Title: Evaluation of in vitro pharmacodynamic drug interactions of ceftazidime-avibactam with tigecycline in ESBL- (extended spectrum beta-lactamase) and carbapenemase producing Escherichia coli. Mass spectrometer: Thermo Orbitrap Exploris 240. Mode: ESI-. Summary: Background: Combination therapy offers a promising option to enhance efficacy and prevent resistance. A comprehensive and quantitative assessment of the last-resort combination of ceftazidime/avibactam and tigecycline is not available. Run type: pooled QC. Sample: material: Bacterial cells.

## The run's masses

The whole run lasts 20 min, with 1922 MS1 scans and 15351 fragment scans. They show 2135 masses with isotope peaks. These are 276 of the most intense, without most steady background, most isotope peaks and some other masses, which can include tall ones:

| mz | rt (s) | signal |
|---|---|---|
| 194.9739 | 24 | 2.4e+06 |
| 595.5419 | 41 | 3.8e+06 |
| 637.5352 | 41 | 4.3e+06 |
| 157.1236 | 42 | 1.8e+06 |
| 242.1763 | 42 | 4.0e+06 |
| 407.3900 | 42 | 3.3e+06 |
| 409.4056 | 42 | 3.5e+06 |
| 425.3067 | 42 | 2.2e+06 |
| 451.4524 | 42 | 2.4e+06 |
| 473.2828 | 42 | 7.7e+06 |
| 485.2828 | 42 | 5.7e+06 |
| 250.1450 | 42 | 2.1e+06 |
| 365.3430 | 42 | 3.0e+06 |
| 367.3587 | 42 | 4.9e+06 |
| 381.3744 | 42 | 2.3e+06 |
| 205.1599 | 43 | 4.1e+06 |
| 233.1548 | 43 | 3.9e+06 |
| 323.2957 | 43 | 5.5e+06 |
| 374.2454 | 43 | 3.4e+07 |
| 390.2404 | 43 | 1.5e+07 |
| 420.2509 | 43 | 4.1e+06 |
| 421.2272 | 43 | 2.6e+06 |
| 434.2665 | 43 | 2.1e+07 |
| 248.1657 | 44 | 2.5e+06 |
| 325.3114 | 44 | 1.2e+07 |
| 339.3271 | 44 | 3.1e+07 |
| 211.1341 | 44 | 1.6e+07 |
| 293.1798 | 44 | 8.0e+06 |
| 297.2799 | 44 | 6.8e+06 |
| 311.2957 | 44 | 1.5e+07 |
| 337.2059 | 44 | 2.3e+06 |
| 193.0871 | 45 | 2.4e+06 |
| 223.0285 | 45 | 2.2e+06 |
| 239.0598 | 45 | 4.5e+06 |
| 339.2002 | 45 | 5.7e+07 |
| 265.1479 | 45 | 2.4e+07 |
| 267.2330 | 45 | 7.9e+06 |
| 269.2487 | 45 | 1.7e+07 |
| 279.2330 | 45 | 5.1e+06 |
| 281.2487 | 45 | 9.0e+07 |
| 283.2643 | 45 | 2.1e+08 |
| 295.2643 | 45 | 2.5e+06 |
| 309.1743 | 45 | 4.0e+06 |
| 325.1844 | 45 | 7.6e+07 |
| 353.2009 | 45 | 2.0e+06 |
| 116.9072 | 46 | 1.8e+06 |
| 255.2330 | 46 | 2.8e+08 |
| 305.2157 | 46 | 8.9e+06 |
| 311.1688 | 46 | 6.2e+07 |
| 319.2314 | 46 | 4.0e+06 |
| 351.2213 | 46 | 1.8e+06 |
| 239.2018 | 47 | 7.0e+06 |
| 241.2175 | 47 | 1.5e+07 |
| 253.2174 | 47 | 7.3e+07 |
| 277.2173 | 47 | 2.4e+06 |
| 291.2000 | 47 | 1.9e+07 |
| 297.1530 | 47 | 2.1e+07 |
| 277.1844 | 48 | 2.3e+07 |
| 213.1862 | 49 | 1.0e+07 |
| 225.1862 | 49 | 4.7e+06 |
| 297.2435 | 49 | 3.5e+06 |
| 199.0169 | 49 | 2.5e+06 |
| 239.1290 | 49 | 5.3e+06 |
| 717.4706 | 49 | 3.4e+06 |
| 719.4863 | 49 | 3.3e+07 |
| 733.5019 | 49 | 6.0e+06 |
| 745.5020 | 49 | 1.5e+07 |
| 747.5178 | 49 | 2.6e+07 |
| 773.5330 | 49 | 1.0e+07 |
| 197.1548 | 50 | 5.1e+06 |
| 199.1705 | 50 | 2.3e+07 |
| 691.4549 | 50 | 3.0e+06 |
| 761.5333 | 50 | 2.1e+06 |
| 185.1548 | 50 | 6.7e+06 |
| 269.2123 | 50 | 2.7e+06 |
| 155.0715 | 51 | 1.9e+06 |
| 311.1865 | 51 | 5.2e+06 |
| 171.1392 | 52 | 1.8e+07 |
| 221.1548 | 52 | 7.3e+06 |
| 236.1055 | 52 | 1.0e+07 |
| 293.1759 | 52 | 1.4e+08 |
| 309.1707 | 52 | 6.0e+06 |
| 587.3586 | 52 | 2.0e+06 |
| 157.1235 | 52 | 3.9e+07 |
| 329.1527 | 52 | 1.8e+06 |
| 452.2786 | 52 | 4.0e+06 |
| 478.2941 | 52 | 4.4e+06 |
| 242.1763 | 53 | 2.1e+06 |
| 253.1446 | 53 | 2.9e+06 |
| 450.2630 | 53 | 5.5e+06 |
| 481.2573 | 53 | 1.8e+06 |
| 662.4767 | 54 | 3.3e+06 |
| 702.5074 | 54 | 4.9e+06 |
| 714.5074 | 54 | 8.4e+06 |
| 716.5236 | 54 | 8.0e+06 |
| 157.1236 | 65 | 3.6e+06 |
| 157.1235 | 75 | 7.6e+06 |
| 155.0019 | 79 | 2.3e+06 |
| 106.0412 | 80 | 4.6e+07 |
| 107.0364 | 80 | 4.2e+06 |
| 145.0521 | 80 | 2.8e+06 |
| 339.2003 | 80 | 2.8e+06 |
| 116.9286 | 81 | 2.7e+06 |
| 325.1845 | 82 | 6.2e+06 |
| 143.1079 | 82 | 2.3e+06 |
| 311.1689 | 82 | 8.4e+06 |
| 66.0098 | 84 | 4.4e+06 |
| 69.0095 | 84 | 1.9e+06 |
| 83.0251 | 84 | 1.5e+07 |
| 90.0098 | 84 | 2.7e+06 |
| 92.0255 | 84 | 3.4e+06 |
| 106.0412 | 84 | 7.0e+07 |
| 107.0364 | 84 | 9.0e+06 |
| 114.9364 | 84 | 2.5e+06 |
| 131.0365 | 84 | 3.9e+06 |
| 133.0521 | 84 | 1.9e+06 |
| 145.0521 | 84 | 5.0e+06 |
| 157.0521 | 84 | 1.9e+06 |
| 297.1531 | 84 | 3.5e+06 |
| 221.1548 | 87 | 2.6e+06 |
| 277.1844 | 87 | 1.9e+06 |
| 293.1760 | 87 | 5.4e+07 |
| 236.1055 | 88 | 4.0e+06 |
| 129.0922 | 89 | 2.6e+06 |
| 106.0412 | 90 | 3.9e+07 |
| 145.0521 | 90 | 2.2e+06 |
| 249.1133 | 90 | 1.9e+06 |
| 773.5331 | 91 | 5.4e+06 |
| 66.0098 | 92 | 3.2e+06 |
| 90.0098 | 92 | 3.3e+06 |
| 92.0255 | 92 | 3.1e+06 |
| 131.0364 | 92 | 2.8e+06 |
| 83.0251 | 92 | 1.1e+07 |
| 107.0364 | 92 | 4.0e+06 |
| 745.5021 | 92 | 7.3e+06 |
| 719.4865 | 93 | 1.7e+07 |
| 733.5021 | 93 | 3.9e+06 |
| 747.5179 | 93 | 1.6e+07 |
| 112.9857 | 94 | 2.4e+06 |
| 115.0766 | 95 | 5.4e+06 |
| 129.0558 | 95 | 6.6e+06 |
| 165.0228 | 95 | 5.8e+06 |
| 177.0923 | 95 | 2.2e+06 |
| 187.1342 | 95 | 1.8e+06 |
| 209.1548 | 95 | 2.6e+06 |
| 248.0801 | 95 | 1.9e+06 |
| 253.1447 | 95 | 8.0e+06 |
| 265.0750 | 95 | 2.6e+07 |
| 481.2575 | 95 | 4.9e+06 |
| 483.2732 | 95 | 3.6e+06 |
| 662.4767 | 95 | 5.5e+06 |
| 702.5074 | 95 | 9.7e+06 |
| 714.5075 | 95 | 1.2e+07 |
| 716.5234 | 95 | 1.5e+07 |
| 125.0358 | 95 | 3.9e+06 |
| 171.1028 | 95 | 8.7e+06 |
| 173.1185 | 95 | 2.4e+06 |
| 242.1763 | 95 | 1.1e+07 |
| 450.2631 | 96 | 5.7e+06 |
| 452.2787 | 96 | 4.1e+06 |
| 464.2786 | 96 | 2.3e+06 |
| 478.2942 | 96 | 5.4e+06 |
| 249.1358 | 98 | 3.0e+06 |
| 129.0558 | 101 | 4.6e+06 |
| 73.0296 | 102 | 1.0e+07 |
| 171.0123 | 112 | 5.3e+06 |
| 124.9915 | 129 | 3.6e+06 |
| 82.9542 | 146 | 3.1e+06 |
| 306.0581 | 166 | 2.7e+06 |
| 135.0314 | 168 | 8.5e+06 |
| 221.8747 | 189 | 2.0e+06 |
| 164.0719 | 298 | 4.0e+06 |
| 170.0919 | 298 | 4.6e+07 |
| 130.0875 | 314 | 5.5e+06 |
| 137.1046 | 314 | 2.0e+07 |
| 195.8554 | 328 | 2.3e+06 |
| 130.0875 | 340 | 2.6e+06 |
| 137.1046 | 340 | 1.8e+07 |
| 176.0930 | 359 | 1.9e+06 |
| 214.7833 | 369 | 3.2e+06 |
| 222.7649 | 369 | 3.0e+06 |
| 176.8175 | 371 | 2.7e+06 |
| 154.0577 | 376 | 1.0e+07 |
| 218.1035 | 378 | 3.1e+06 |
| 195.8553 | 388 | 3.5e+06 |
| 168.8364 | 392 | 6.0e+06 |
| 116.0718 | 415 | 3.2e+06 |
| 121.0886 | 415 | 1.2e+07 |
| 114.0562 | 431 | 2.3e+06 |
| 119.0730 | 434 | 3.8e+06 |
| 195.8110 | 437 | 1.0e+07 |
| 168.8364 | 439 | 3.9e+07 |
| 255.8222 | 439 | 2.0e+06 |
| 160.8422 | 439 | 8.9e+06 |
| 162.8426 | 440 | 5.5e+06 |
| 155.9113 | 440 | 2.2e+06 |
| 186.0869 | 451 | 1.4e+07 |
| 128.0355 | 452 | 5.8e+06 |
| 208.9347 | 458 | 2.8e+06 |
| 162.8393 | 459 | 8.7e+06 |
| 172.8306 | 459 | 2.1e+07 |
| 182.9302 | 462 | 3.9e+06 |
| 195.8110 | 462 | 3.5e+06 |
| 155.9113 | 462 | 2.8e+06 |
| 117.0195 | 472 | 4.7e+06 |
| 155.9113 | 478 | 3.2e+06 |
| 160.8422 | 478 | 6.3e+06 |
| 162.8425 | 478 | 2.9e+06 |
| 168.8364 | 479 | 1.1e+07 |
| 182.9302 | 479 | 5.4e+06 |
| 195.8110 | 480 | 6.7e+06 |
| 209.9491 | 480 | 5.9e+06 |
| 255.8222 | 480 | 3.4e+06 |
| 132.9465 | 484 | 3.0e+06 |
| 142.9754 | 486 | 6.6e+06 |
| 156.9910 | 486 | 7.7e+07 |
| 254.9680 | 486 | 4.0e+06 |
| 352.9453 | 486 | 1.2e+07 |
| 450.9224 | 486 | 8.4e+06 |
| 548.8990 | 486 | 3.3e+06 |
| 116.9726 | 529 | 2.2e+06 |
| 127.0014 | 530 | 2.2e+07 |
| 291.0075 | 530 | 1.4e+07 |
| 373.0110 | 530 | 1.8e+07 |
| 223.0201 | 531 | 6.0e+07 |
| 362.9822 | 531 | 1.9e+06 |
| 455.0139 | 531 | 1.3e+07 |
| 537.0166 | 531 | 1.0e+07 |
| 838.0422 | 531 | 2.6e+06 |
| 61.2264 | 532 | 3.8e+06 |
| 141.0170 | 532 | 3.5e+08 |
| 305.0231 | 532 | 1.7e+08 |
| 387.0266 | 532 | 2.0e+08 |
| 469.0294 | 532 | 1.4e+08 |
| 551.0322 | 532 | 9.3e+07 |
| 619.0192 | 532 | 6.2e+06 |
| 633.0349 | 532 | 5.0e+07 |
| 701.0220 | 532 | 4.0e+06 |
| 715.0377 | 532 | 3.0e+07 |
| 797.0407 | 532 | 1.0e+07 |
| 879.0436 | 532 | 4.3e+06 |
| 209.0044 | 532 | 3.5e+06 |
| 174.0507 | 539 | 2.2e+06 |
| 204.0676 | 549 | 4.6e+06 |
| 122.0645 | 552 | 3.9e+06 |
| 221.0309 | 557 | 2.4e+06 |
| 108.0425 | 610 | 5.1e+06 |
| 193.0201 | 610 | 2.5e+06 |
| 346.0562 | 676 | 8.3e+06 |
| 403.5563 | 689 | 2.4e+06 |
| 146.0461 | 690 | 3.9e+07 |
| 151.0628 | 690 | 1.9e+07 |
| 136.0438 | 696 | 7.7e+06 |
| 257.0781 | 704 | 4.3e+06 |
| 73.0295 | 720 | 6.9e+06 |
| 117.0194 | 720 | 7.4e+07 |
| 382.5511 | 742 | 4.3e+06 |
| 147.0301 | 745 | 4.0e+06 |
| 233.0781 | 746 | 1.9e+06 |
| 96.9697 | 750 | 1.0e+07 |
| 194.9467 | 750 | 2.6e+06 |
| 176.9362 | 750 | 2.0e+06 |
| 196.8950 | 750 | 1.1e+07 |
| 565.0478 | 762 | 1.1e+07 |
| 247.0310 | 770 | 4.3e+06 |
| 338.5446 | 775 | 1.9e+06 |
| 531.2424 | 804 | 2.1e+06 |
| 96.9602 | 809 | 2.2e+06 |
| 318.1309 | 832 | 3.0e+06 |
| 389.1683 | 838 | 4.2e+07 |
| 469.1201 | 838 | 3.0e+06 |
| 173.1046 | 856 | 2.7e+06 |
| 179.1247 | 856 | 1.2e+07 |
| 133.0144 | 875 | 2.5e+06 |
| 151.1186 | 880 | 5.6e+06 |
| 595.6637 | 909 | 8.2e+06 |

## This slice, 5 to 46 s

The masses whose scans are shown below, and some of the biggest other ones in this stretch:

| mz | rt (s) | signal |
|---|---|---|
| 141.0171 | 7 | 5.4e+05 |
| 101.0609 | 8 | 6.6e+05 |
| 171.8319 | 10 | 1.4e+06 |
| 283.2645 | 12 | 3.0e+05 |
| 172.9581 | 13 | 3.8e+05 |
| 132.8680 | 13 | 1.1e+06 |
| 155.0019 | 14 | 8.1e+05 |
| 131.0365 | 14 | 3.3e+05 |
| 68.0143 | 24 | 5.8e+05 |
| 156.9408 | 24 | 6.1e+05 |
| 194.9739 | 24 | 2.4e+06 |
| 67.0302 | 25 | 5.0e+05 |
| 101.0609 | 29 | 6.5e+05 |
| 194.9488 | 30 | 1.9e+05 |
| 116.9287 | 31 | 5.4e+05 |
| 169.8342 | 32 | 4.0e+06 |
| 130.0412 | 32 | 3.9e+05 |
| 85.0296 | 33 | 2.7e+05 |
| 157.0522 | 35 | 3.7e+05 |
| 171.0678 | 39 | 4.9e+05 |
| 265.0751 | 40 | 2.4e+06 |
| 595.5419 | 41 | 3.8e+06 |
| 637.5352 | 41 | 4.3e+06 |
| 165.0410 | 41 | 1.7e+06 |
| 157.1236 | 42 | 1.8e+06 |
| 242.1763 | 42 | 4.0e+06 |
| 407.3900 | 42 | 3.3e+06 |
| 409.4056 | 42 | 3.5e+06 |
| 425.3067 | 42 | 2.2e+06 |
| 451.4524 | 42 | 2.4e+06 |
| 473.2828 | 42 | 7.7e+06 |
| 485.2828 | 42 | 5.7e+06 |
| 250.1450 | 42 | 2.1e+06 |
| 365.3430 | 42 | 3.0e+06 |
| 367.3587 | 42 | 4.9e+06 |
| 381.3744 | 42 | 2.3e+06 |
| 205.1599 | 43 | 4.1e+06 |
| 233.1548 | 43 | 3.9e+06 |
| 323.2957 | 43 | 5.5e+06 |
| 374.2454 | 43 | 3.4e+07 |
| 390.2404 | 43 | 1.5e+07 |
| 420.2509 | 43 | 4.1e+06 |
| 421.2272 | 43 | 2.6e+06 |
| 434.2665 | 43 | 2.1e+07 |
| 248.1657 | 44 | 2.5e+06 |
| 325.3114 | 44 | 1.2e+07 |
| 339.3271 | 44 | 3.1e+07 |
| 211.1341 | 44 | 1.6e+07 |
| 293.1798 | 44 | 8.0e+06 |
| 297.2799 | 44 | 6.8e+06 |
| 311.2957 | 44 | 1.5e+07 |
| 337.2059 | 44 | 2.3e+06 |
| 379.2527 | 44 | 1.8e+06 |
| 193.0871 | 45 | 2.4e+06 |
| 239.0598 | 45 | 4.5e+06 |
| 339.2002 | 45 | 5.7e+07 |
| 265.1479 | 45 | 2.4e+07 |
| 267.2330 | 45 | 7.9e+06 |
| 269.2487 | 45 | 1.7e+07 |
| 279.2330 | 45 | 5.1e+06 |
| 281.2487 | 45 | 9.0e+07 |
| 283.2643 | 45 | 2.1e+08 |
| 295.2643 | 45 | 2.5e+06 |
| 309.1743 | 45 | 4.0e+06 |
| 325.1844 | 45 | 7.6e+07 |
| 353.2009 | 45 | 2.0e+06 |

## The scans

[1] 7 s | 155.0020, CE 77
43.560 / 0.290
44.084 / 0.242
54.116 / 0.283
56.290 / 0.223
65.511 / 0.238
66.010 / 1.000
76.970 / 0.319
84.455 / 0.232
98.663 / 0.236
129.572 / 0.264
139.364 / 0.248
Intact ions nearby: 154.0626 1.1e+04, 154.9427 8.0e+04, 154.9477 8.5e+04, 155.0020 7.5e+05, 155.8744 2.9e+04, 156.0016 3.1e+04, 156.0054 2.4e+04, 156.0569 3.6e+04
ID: Best ion formula, uncertain: C3H7O5S-. A better scan would help confirm this. Much of the strong signal is not assigned to this ion.

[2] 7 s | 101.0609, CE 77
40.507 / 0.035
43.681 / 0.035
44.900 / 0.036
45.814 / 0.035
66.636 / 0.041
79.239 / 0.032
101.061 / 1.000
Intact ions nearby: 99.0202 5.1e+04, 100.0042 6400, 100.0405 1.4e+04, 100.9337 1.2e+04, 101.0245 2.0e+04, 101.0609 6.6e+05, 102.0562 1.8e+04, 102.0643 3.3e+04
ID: The ion is C5H9O2-. A better scan would help confirm this.

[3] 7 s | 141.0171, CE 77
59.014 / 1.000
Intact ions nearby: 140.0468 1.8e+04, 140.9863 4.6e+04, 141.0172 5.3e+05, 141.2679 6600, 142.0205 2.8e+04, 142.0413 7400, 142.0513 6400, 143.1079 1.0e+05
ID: Best ion formula, uncertain: C4H6NaO4-. This ion alone may not settle the call. Confidence 0.82.
Peaks:
  59.014 = C2H3O2- (loss of C2H3NaO2)

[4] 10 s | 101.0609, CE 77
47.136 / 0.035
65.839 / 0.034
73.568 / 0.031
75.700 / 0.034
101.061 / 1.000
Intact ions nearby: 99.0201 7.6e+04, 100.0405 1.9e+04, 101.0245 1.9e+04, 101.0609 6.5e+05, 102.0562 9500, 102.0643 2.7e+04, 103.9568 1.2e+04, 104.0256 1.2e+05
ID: The ion is C5H9O2-. A better scan would help confirm this.

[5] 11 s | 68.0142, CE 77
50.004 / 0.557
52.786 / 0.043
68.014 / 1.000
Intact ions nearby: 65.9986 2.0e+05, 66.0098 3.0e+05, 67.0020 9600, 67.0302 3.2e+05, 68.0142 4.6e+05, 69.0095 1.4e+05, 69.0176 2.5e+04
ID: C3H2NO-; most likely C3H3NO as [M-H]-. No structure assigned. A better scan would help confirm this. Confidence 0.91.
Peaks:
  50.004 = C3N- (loss of H2O)
  68.014 = C3H2NO- (precursor)

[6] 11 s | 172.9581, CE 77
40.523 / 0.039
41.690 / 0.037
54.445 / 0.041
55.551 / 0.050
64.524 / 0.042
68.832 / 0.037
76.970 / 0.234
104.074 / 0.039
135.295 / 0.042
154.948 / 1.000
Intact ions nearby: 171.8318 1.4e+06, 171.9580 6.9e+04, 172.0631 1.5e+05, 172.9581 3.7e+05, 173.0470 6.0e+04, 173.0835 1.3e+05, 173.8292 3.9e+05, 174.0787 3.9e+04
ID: The ion is C2H5O5S2-. A better scan would help confirm this. Confidence 0.91.
Peaks:
  76.970 = CHO2S- (loss of CH4O3S)
  154.948 = C2H3O4S2- (loss of H2O)

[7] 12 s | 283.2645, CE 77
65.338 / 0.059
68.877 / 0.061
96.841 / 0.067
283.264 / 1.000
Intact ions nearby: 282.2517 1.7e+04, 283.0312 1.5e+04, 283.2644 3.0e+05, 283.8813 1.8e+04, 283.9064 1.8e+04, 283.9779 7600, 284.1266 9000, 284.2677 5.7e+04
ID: The ion is C18H35O2-. A better scan would help confirm this.

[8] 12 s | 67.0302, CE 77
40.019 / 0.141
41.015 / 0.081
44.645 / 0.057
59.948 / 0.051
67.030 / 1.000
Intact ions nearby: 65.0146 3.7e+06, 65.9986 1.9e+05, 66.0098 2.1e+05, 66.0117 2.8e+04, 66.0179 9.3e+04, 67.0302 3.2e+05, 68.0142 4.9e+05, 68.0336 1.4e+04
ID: The ion is C3H3N2-. Confidence 1.00.
Peaks:
  40.019 = C2H2N- (loss of HCN)
  67.030 = C3H3N2- (precursor)

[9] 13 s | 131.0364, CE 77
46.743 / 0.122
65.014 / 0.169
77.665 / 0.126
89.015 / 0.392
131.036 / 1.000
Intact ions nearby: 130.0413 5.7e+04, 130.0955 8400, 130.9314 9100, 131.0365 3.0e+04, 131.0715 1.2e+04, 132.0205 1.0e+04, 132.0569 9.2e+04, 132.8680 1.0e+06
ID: The ion is C6H3N4-. A better scan would help confirm this. Confidence 0.98. The spectrum may be mixed.
Peaks:
  65.014 = C3HN2- (loss of C3H2N2)
  131.036 = C6H3N4- (precursor)

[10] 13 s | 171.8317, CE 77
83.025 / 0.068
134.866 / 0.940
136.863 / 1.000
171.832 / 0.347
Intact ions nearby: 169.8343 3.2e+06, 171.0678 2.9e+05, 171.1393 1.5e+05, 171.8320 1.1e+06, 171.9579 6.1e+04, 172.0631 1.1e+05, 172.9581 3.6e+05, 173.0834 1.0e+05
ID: Likely inorganic or metal-containing ion. A better scan would help confirm this. Confidence 0.78.

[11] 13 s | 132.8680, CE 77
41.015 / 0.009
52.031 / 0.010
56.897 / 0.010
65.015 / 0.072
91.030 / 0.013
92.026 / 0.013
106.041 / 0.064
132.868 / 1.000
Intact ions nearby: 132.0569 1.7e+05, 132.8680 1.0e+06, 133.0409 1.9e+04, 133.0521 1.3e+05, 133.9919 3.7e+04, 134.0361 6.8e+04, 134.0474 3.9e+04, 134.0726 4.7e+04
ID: No annotation.

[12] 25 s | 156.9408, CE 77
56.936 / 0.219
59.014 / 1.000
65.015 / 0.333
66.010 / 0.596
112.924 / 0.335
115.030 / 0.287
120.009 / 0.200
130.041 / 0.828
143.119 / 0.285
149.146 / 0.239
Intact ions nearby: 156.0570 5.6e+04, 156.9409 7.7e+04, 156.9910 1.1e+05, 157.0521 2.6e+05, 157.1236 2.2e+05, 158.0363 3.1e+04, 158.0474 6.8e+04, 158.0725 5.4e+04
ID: No confident match or formula. The spectrum may be mixed.

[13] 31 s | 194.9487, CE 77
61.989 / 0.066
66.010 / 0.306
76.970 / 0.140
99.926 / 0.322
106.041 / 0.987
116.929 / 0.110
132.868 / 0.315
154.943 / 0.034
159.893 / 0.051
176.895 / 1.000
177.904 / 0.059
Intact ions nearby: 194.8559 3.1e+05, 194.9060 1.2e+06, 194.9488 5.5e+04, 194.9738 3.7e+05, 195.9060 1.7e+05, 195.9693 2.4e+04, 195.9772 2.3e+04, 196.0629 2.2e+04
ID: Likely inorganic or metal-containing ion. Confidence 0.80. The spectrum may be mixed.

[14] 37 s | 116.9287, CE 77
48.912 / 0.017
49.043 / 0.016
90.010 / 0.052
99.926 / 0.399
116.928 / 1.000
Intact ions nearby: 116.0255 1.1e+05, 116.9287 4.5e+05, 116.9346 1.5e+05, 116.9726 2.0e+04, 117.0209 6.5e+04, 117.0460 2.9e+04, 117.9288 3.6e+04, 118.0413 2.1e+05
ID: Likely inorganic or metal-containing ion. Confidence 0.65.

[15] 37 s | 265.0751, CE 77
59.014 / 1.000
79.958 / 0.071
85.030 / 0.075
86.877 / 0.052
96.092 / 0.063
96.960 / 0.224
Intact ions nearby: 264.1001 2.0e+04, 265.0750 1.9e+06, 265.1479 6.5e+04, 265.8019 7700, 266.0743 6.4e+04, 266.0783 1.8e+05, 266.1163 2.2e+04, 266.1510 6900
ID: Best ion formula, uncertain: C10H17O6S-. A better scan would help confirm this. Confidence 0.83.
Peaks:
  59.014 = C2H3O2-
  85.030 = C4H5O2-
  96.960 = HO4S-

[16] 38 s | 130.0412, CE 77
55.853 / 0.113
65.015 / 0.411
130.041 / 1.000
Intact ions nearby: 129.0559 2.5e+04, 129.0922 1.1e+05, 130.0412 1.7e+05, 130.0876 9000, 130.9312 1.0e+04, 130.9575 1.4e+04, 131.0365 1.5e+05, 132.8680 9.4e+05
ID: C7H4N3-; most likely C7H5N3 as [M-H]-. No structure assigned. A better scan would help confirm this. Confidence 0.73.
Peaks:
  65.015 = C3HN2- (loss of C4H3N)
  130.041 = C7H4N3- (precursor)
Structure candidates for C7H5N3 [M-H]-, most likely first:
  3,4,10-triazabicyclo[5.3.0]deca-1(7),2,4,5,8-pentaene, C1=Cc2cc[nH]c2C=NN=1, p=0.06
  1,4,10-triazabicyclo[5.3.0]deca-2,3,5,7,9-pentaene, C1=Cn2nccc2C=CN=1, p=0.04
  something else, p=0.90

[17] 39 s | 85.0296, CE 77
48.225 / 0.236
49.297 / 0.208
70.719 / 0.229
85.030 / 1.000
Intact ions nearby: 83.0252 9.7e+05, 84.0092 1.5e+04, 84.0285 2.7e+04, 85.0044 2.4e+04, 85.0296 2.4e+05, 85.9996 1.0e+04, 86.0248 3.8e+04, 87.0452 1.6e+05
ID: Best ion formula, uncertain: C4H5O2-. A better scan would help confirm this.

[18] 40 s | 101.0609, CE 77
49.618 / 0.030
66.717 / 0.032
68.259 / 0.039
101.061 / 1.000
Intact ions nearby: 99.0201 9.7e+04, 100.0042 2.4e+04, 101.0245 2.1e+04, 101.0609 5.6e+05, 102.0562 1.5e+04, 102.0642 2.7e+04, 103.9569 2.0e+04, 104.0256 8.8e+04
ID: The ion is C5H9O2-. A better scan would help confirm this.

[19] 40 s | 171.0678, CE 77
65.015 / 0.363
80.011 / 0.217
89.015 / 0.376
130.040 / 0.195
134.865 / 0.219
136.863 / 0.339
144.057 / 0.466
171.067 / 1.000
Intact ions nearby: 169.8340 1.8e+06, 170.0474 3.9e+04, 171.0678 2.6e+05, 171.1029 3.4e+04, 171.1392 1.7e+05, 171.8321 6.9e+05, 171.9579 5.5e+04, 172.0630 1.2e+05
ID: C9H7N4-; most likely C9H8N4 as [M-H]-. No structure assigned. A better scan would help confirm this. Confidence 0.85.
Peaks:
  65.015 = C3HN2-
  144.057 = C8H6N3- (loss of HCN)
  171.067 = C9H7N4- (precursor)
Structure candidates for C9H8N4 [M-H]-, most likely first:
  C=C1CC(C)=NC(C#N)=C(C#N)N1, p=0.11
  something else, p=0.89

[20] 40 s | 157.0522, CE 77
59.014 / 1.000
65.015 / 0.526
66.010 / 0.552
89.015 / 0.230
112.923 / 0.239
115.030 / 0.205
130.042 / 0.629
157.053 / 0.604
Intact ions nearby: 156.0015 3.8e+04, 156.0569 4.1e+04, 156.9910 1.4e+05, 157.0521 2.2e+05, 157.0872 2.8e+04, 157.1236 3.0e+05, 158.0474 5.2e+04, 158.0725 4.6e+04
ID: C8H5N4-; most likely C8H6N4 as [M-H]-. No structure assigned. Confidence 0.89. The spectrum may be mixed.
Peaks:
  65.015 = C3HN2- (loss of C5H4N2)
  130.042 = C7H4N3- (loss of HCN)
  157.053 = C8H5N4- (precursor)
Structure candidates for C8H6N4 [M-H]-, most likely first:
  [3-(cyanoamino)phenyl]cyanamide, N#CNc1cccc(NC#N)c1, p=0.05
  [2-(cyanoamino)phenyl]cyanamide, N#CNc1ccccc1NC#N, p=0.05
  quinoxaline-2,3-diimine, N=C1N=c2ccccc2=NC1=N, p=0.05
  [4-(cyanoamino)phenyl]cyanamide, N#CNc1ccc(NC#N)cc1, p=0.04
  something else, p=0.81

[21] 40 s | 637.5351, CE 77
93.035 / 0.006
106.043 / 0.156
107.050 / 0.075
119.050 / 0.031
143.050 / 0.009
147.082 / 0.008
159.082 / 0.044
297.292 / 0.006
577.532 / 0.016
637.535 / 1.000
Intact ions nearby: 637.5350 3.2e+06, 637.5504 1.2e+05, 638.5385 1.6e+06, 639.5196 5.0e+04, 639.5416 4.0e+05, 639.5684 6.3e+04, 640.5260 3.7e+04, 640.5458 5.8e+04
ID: [M-H]- of C46H70O, probably 2-octaprenylphenol, CC(C)=CCCC(C)=CCCC(C)=CCCC(C)=CCCC(C)=CCCC(C)=CCCC(C)=CCCC(C)=CCc1ccccc1O. Confidence 0.72.
Peaks:
  106.043 = C7H6O-•
  107.050 = C7H7O- (*Cc1ccccc1O)
  119.050 = C8H7O-
  143.050 = C10H7O-
  147.082 = C10H11O- (*C(C)=CCc1ccccc1O)
  159.082 = C11H11O- (*CC(C)=CCc1ccccc1O)
  637.535 = C46H69O- (precursor)
Structure candidates for C46H70O [M-H]-, most likely first:
  2-octaprenylphenol, CC(C)=CCCC(C)=CCCC(C)=CCCC(C)=CCCC(C)=CCCC(C)=CCCC(C)=CCCC(C)=CCc1ccccc1O, p=0.72
  something else, p=0.28

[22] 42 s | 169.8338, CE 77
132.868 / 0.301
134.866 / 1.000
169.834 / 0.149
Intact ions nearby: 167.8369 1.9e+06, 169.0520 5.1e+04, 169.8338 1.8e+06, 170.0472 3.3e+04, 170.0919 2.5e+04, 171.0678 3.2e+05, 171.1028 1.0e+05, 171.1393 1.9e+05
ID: Likely inorganic or metal-containing ion. A better scan would help confirm this. Confidence 0.78.

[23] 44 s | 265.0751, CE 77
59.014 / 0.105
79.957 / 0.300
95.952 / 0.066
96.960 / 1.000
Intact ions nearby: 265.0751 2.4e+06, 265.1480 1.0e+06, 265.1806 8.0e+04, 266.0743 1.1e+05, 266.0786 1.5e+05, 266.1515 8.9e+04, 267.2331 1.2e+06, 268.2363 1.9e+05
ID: Best ion formula, uncertain: C10H17O6S-. Confidence 0.72.
Peaks:
  59.014 = C2H3O2-
  96.960 = HO4S-

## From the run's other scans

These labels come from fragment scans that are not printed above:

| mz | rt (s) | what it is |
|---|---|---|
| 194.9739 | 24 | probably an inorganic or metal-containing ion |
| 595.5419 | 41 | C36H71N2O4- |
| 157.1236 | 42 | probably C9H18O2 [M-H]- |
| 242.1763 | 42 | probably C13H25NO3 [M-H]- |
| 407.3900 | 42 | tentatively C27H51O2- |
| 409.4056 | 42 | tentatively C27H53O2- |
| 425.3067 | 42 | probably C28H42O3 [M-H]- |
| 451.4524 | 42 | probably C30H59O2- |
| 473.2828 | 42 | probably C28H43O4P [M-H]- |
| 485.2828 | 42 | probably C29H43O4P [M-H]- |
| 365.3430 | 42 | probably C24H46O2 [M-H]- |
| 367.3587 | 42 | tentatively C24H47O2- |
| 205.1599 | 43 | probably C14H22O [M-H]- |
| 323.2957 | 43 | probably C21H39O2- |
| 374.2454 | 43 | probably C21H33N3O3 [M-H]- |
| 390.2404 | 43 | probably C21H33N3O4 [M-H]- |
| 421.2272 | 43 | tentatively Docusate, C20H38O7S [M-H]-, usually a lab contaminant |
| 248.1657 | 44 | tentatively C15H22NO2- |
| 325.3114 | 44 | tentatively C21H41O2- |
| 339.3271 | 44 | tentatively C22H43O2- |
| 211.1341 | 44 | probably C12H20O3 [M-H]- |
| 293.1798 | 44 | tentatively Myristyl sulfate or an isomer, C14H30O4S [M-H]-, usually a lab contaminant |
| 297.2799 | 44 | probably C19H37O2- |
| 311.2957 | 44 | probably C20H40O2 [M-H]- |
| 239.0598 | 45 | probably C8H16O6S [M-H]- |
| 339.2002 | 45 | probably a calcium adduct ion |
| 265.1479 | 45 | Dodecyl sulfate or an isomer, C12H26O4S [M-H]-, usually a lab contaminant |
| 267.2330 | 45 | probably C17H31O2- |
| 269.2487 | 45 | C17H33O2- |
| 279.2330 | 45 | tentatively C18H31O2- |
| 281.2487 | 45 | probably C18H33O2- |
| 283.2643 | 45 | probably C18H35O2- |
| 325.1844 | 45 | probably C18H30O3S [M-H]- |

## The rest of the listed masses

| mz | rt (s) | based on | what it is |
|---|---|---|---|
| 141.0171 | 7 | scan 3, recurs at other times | tentatively C4H6NaO4- (perhaps background, or a peak's tail) |
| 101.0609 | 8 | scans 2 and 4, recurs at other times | probably C5H9O2- (perhaps background, or a peak's tail) |
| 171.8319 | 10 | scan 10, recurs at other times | probably an inorganic or metal-containing ion (perhaps background, or a peak's tail) |
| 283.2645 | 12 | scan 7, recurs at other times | probably C18H35O2- (perhaps background, or a peak's tail) |
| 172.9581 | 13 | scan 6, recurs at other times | probably C2H5O5S2- (perhaps background, or a peak's tail) |
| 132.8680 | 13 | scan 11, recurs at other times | unassigned (perhaps background, or a peak's tail) |
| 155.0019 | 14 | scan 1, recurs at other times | tentatively C3H7O5S- (the spectrum may be mixed) (perhaps background, or a peak's tail) |
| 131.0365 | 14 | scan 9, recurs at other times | probably C6H3N4- (the spectrum may be mixed) (perhaps background, or a peak's tail) |
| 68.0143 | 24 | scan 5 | probably C3H3NO [M-H]- |
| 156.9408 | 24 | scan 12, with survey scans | probably an isotope peak of 154.9427 |
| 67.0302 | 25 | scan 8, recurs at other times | C3H3N2- (perhaps background, or a peak's tail) |
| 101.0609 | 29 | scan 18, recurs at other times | probably C5H9O2- (perhaps background, or a peak's tail) |
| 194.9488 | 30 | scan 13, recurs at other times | probably an inorganic or metal-containing ion (perhaps background, or a peak's tail) |
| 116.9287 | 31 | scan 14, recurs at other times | probably an inorganic or metal-containing ion (perhaps background, or a peak's tail) |
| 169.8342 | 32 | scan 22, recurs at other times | probably an inorganic or metal-containing ion (perhaps background, or a peak's tail) |
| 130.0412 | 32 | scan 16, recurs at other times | probably C7H5N3 [M-H]- (perhaps background, or a peak's tail) |
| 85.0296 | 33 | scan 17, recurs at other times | tentatively C4H5O2- (perhaps background, or a peak's tail) |
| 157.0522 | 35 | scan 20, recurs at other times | probably C8H6N4 [M-H]- (the spectrum may be mixed) (perhaps background, or a peak's tail) |
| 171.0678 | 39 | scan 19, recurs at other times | probably C9H8N4 [M-H]- (perhaps background, or a peak's tail) |
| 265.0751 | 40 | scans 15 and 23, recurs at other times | tentatively C10H17O6S- (perhaps background, or a peak's tail) |
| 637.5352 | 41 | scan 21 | likely 2-octaprenylphenol, C46H70O [M-H]- |
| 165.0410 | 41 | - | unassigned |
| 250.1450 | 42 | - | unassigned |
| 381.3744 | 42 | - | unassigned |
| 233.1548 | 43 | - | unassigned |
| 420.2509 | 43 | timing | probably [M+HCOO]- of the molecule that gives 374.2454 (C21H33N3O3) |
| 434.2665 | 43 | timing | probably [M+CH3COO]- of the molecule that gives 374.2454 (C21H33N3O3) |
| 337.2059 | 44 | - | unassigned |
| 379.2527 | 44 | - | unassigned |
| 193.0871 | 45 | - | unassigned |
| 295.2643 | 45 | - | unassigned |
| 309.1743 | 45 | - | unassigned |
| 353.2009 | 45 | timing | probably [M+CH3COO]- of the molecule that gives 293.1798 (tentatively Myristyl sulfate or an isomer), usually a lab contaminant |

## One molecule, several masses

- At 43 s, 3 masses probably come from one molecule, C21H33N3O3: 374.2454 [M-H]-, 420.2509 [M+HCOO]- and 434.2665 [M+CH3COO]-.
- At 44 s, 2 masses probably come from one molecule, tentatively Myristyl sulfate or an isomer (C14H30O4S), usually a lab contaminant: 293.1798 [M-H]- and 353.2009 [M+CH3COO]-.